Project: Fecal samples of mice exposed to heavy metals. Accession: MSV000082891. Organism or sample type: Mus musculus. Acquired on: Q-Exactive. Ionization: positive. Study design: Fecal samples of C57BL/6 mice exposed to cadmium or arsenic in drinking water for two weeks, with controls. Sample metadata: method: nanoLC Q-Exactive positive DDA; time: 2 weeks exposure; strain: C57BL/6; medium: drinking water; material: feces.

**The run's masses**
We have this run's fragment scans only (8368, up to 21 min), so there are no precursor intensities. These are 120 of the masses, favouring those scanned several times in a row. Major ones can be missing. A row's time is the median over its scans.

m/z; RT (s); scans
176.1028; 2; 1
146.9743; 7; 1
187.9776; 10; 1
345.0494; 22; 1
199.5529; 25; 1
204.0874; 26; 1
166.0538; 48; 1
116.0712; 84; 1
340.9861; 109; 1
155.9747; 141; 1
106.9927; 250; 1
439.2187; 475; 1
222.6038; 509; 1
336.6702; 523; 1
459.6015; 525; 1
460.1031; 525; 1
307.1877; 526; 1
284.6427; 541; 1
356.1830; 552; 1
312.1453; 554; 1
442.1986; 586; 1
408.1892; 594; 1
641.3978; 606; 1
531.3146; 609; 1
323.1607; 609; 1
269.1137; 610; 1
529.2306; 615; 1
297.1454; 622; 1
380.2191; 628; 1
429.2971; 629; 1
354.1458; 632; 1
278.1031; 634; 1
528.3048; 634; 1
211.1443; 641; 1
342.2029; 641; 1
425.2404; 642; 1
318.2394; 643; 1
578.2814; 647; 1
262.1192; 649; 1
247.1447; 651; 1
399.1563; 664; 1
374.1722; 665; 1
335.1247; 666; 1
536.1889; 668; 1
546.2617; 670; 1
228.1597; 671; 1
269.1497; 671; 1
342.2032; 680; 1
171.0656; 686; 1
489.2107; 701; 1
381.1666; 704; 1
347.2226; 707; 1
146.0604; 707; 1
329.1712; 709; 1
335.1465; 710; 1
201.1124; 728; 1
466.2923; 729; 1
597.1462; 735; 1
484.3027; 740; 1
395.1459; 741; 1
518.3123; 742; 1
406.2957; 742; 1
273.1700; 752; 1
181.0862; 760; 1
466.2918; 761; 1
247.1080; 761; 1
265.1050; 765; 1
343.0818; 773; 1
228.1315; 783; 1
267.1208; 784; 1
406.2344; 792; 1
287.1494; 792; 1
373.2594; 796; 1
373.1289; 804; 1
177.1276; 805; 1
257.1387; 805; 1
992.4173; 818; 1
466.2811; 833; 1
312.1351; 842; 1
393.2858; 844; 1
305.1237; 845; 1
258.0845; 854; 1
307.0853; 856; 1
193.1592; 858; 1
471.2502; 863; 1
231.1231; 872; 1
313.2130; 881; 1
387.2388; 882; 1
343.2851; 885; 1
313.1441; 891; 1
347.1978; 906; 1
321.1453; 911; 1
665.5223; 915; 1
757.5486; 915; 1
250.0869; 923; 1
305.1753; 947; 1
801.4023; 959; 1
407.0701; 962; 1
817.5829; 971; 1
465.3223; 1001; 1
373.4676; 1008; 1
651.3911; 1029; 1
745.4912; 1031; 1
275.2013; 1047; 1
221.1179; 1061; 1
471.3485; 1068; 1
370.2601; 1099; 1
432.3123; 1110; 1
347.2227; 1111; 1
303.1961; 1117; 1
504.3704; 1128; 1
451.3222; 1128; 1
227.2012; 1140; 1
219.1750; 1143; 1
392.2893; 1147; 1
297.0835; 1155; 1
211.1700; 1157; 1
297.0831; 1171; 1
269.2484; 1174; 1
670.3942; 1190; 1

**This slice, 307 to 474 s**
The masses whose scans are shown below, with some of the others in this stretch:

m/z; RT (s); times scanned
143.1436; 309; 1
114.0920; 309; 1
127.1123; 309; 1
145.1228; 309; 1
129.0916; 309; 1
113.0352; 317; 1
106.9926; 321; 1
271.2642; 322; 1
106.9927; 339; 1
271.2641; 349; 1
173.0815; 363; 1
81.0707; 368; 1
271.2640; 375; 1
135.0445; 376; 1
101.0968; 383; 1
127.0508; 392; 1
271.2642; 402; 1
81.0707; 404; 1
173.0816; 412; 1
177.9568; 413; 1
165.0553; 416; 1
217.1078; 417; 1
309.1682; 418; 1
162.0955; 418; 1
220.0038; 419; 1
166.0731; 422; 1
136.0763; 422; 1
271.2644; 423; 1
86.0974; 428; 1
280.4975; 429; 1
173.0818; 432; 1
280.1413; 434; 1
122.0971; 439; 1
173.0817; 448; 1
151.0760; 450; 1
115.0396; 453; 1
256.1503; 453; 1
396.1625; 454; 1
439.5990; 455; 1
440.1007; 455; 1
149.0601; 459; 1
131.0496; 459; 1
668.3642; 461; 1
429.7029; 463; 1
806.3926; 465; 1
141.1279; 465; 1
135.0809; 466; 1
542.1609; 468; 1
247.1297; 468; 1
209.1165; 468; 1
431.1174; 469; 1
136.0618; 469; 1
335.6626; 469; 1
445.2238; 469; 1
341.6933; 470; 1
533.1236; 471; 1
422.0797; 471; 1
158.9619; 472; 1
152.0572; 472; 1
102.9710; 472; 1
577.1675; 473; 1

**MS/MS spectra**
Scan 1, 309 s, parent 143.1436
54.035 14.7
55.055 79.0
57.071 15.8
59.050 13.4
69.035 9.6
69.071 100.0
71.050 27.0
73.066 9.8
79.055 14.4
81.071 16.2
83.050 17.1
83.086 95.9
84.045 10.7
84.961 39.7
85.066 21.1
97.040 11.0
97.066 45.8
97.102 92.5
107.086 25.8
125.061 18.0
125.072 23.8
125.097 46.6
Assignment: Assigned product ions: 97.102 C7H13+, 85.066 C5H9O+, 83.086 C6H11+, 71.050 C4H7O+, 69.071 C5H9+, 55.055 C4H7+. Likely formula C9H18O ([M+H]+, ion C9H19O+). (p = 0.99)

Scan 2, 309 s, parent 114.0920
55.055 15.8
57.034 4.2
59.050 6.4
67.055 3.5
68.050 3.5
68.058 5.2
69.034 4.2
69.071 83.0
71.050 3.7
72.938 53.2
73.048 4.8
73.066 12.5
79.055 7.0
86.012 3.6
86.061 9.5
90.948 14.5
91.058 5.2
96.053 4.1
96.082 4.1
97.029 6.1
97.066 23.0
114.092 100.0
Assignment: Assigned product ions: 97.066 C6H9O+, 69.071 C5H9+. The ion is C6H12NO+. (p = 1.00)

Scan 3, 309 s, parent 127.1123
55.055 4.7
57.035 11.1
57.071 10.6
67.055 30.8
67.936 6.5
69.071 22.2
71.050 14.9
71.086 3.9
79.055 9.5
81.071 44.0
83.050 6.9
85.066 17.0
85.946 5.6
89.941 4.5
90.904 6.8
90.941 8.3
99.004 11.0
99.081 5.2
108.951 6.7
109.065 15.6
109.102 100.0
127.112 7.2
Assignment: Fragment formulas: 109.102 C8H13+, 85.066 C5H9O+, 81.071 C6H9+, 71.050 C4H7O+, 69.071 C5H9+, 67.055 C5H7+. The ion is C8H15O+. (p = 1.00)

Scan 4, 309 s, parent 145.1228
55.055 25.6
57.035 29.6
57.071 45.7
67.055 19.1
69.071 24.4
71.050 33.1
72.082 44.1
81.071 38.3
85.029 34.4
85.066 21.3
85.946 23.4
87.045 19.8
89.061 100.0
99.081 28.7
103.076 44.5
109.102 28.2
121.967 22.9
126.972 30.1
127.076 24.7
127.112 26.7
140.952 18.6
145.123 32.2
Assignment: Fragment formulas: 103.076 C5H11O2+, 99.081 C6H11O+, 81.071 C6H9+, 71.050 C4H7O+, 57.071 C4H9+, 57.035 C3H5O+. Likely formula C8H16O2 ([M+H]+, ion C8H17O2+). (p = 0.99).
Chance of each structure for C8H16O2 [M+H]+:
octanoate, CCCCCCCC(=O)O 0.08
6-Methylheptanoic acid, CC(C)CCCCC(=O)O 0.03
5-Methylheptanoic acid, CCC(C)CCCC(=O)O 0.03
something else 0.86

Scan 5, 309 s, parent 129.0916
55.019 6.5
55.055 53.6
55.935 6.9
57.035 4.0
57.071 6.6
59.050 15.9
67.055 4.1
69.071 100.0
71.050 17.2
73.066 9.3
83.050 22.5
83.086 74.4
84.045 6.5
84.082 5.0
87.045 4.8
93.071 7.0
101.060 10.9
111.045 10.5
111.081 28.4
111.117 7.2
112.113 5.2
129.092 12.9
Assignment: Likely formula C7H12O2 ([M+H]+, ion C7H13O2+). (p = 0.90)

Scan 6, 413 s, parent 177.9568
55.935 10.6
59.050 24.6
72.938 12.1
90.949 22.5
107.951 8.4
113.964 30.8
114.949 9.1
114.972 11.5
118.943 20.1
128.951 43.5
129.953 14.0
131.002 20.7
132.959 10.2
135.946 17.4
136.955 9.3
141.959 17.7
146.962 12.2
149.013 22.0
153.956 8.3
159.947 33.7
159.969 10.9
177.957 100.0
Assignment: Reads as inorganic or metal-containing ion. (p = 0.80)

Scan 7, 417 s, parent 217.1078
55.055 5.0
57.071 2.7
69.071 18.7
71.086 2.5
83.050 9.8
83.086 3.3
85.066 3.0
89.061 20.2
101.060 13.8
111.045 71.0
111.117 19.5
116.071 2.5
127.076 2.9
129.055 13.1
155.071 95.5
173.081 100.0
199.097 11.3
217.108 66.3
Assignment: Peaks explained: 173.081 C8H13O4+, 155.071 C8H11O3+, 111.045 C6H7O2+, 89.061 C4H9O2+. The ion is C10H17O5+. (p = 0.99)

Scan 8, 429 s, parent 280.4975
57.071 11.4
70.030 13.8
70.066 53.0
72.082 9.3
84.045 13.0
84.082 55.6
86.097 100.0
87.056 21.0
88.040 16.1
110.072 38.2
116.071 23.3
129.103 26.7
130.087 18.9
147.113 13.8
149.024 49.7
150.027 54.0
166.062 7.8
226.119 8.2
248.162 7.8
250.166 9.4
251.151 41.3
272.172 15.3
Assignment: By mass alone: 72.082 C4H10N+, 70.066 C4H8N+, 70.030 C3H4NO+, 57.071 C4H9+. No formula scored well. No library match.

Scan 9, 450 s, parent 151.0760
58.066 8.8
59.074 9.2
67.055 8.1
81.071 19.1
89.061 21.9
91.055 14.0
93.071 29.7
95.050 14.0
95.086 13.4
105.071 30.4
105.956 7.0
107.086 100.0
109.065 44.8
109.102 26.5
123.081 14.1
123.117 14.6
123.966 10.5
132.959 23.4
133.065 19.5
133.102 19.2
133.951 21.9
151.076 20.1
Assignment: Assigned product ions: 133.065 C9H9O+, 109.065 C7H9O+, 107.086 C8H11+, 105.071 C8H9+, 93.071 C7H9+, 81.071 C6H9+. The ion is C9H11O2+. (p = 1.00)

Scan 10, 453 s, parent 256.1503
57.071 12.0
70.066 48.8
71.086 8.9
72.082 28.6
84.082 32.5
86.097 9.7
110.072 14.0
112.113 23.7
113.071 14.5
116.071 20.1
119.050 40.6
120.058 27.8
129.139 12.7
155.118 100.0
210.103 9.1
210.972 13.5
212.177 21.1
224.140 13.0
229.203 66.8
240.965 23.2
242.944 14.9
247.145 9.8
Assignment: By mass alone: 113.071 C5H9N2O+, 112.113 C7H14N+, 84.082 C5H10N+, 72.082 C4H10N+, 70.066 C4H8N+. No formula scored well. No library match.

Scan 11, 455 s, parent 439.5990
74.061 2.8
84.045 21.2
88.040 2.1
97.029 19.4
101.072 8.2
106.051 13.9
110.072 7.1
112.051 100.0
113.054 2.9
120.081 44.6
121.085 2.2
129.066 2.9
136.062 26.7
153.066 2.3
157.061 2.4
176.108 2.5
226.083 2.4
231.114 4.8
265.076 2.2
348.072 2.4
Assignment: By mass alone: 120.081 C8H10N+, 112.051 C4H6N3O+, 106.051 C3H8NO3+, 97.029 C5H5O2+, 84.045 C4H6NO+. No formula scored well. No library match.

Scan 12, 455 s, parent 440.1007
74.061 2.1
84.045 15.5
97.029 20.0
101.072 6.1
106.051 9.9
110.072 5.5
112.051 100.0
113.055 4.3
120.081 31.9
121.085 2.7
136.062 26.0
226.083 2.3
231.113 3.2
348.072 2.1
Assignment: By mass alone: 120.081 C8H10N+, 112.051 C4H6N3O+, 106.051 C3H8NO3+, 97.029 C5H5O2+, 84.045 C4H6NO+. No formula scored well. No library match.

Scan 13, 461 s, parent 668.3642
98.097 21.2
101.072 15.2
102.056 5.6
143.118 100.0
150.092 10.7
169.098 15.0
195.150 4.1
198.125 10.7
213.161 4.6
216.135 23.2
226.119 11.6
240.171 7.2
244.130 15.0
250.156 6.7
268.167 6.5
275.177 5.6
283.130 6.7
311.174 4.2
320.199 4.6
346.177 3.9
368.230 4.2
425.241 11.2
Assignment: By mass alone: 102.056 C4H8NO2+, 101.072 C4H9N2O+, 98.097 C6H12N+. No formula scored well. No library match.

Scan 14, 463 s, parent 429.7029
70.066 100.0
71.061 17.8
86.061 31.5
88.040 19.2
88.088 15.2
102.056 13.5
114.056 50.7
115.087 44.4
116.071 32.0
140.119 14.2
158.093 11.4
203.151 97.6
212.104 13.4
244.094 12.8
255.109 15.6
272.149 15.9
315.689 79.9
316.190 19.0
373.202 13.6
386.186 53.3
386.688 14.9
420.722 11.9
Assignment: By mass alone: 116.071 C5H10NO2+, 115.087 C5H11N2O+, 114.056 C5H8NO2+, 86.061 C4H8NO+, 70.066 C4H8N+. No formula scored well. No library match.

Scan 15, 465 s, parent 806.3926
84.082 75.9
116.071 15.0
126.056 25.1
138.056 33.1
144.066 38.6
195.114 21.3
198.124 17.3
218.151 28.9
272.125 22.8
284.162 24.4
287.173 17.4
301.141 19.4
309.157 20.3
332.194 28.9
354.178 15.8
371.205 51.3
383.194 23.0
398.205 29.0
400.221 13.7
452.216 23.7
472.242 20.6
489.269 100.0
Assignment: Assigned product ions: 218.151 C9H20N3O3+, 144.066 C6H10NO3+, 138.056 C7H8NO2+, 84.082 C5H10N+. Likely formula C32H55N9O15 ([M+H]+, ion C32H56N9O15+). (p = 0.99)

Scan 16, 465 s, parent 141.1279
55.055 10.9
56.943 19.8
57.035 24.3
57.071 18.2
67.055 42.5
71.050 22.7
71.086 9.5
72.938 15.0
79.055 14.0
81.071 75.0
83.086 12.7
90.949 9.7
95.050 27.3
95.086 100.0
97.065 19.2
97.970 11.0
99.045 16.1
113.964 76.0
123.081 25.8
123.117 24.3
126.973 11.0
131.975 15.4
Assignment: Assigned ions: 123.117 C9H15+, 95.086 C7H11+, 81.071 C6H9+, 67.055 C5H7+. Likely formula C9H16O ([M+H]+, ion C9H17O+). (p = 0.98)

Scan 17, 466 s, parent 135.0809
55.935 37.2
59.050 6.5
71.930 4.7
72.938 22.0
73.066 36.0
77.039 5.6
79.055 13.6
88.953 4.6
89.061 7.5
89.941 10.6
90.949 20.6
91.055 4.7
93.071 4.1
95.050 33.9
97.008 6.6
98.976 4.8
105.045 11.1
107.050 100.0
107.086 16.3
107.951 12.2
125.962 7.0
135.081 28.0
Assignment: Fragments: 107.086 C8H11+, 107.050 C7H7O+, 95.050 C6H7O+, 79.055 C6H7+, 77.039 C6H5+, 59.050 C3H7O+. The ion is C9H11O+. (p = 1.00)

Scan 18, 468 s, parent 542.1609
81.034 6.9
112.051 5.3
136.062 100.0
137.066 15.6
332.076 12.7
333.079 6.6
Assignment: By mass alone: 112.051 C4H6N3O+, 81.034 C5H5O+. No formula scored well. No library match.

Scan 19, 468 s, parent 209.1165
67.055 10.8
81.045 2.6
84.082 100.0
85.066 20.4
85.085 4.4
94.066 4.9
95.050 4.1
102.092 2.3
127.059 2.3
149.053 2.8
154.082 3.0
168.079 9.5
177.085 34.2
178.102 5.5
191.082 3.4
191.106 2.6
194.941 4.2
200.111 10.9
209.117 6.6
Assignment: By mass alone: 85.066 C5H9O+, 84.082 C5H10N+, 67.055 C5H7+. No formula scored well. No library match.

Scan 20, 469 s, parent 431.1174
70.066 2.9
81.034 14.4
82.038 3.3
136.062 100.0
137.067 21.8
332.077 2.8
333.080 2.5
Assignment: By mass alone: 81.034 C5H5O+. No formula scored well. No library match.

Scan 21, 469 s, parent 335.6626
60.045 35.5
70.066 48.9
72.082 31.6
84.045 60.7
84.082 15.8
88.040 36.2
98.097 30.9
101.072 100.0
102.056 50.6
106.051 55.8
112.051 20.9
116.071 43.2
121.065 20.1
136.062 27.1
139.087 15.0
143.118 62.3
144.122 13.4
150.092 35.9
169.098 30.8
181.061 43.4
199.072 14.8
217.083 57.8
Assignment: By mass alone: 106.051 C3H8NO3+, 102.056 C4H8NO2+, 101.072 C4H9N2O+, 84.045 C4H6NO+, 70.066 C4H8N+. No formula scored well. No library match.

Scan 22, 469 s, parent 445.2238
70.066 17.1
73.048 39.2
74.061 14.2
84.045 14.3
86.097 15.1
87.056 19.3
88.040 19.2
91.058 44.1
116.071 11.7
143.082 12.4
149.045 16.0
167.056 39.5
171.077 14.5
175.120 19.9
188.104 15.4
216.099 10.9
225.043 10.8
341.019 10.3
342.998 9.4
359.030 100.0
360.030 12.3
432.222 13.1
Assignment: By mass alone: 149.045 C5H9O5+, 88.040 C3H6NO2+, 87.056 C3H7N2O+, 86.097 C5H12N+, 70.066 C4H8N+. No formula scored well. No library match.

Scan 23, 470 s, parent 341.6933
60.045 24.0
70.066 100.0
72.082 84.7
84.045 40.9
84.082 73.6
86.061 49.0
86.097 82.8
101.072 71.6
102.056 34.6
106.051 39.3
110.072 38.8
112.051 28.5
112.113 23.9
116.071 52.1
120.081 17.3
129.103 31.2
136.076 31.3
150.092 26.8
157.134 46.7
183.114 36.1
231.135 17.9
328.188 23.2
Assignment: By mass alone: 101.072 C4H9N2O+, 86.097 C5H12N+, 84.082 C5H10N+, 72.082 C4H10N+, 70.066 C4H8N+. No formula scored well. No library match.

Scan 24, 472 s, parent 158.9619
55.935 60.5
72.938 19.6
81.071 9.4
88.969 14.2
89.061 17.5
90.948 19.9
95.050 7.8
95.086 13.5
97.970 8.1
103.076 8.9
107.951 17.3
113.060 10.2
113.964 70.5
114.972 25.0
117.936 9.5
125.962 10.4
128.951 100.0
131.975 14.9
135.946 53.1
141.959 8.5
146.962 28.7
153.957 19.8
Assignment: Reads as salt cluster ion. (p = 0.80)

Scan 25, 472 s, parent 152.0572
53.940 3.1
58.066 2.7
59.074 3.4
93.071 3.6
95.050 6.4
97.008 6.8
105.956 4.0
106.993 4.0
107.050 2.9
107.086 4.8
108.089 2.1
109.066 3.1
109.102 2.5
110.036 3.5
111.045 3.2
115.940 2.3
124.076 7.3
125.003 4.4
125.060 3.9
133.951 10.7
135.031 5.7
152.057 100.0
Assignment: Neutral losses: NH3 to 135.031. Ion formula probably C5H6N5O+. This scan alone may not settle the call.

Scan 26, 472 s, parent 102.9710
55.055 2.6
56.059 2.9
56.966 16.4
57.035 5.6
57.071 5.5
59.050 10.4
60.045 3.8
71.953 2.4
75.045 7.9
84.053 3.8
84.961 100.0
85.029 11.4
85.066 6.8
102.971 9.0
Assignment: Neutral losses: H2O to 84.961, CH2O2 to 56.966. No formula scored well. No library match.

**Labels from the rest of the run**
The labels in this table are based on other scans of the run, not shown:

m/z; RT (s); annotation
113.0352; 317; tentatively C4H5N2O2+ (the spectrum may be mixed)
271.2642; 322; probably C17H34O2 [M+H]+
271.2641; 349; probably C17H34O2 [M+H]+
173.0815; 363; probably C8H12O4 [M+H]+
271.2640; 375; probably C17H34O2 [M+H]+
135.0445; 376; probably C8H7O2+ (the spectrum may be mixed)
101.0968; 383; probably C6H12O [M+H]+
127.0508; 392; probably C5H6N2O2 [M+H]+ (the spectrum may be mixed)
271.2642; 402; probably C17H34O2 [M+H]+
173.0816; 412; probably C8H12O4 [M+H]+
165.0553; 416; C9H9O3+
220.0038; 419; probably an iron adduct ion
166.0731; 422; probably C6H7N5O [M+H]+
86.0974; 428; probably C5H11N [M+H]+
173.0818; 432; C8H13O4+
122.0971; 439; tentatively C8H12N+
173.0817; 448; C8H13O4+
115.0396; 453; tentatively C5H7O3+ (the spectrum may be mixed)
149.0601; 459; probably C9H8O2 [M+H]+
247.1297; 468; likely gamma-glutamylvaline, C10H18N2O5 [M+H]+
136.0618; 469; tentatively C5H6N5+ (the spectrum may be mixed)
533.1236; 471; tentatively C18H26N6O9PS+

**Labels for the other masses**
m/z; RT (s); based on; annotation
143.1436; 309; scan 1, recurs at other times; probably C9H18O [M+H]+ (perhaps background, or a peak's tail)
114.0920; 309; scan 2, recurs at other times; C6H12NO+ (perhaps background, or a peak's tail)
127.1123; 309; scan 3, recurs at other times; C8H15O+ (perhaps background, or a peak's tail)
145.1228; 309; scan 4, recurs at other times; probably C8H16O2 [M+H]+ (perhaps background, or a peak's tail)
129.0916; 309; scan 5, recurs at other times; probably C7H12O2 [M+H]+ (perhaps background, or a peak's tail)
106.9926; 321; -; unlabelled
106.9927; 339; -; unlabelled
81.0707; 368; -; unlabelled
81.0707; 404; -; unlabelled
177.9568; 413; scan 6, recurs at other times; probably an inorganic or metal-containing ion (perhaps background, or a peak's tail)
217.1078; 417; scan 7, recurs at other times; C10H17O5+ (perhaps background, or a peak's tail)
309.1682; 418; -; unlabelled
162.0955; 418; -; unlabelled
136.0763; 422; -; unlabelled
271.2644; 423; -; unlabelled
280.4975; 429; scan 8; unlabelled
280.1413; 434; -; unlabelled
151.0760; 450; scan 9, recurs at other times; C9H11O2+ (perhaps background, or a peak's tail)
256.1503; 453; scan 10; unlabelled
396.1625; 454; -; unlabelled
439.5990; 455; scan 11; unlabelled
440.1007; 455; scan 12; unlabelled
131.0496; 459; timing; probably [M+H-H2O]+ of the molecule that gives 149.0601 (C9H8O2)
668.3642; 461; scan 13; unlabelled
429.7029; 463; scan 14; unlabelled
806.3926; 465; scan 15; probably C32H55N9O15 [M+H]+
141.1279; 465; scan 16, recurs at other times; probably C9H16O [M+H]+ (perhaps background, or a peak's tail)
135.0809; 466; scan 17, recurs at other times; C9H11O+ (perhaps background, or a peak's tail)
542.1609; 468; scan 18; unlabelled
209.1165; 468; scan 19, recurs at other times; unlabelled (perhaps background, or a peak's tail)
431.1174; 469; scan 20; unlabelled
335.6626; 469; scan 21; unlabelled
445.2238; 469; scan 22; unlabelled
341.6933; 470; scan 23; unlabelled
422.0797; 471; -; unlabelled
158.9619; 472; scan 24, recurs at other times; probably a salt cluster ion (perhaps background, or a peak's tail)
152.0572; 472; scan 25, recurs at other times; tentatively C5H6N5O+ (perhaps background, or a peak's tail)
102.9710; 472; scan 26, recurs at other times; unlabelled (perhaps background, or a peak's tail)
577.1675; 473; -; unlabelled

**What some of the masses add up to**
- At 459 s, 2 masses probably come from one molecule, C9H8O2: 149.0601 [M+H]+ and 131.0496 [M+H-H2O]+.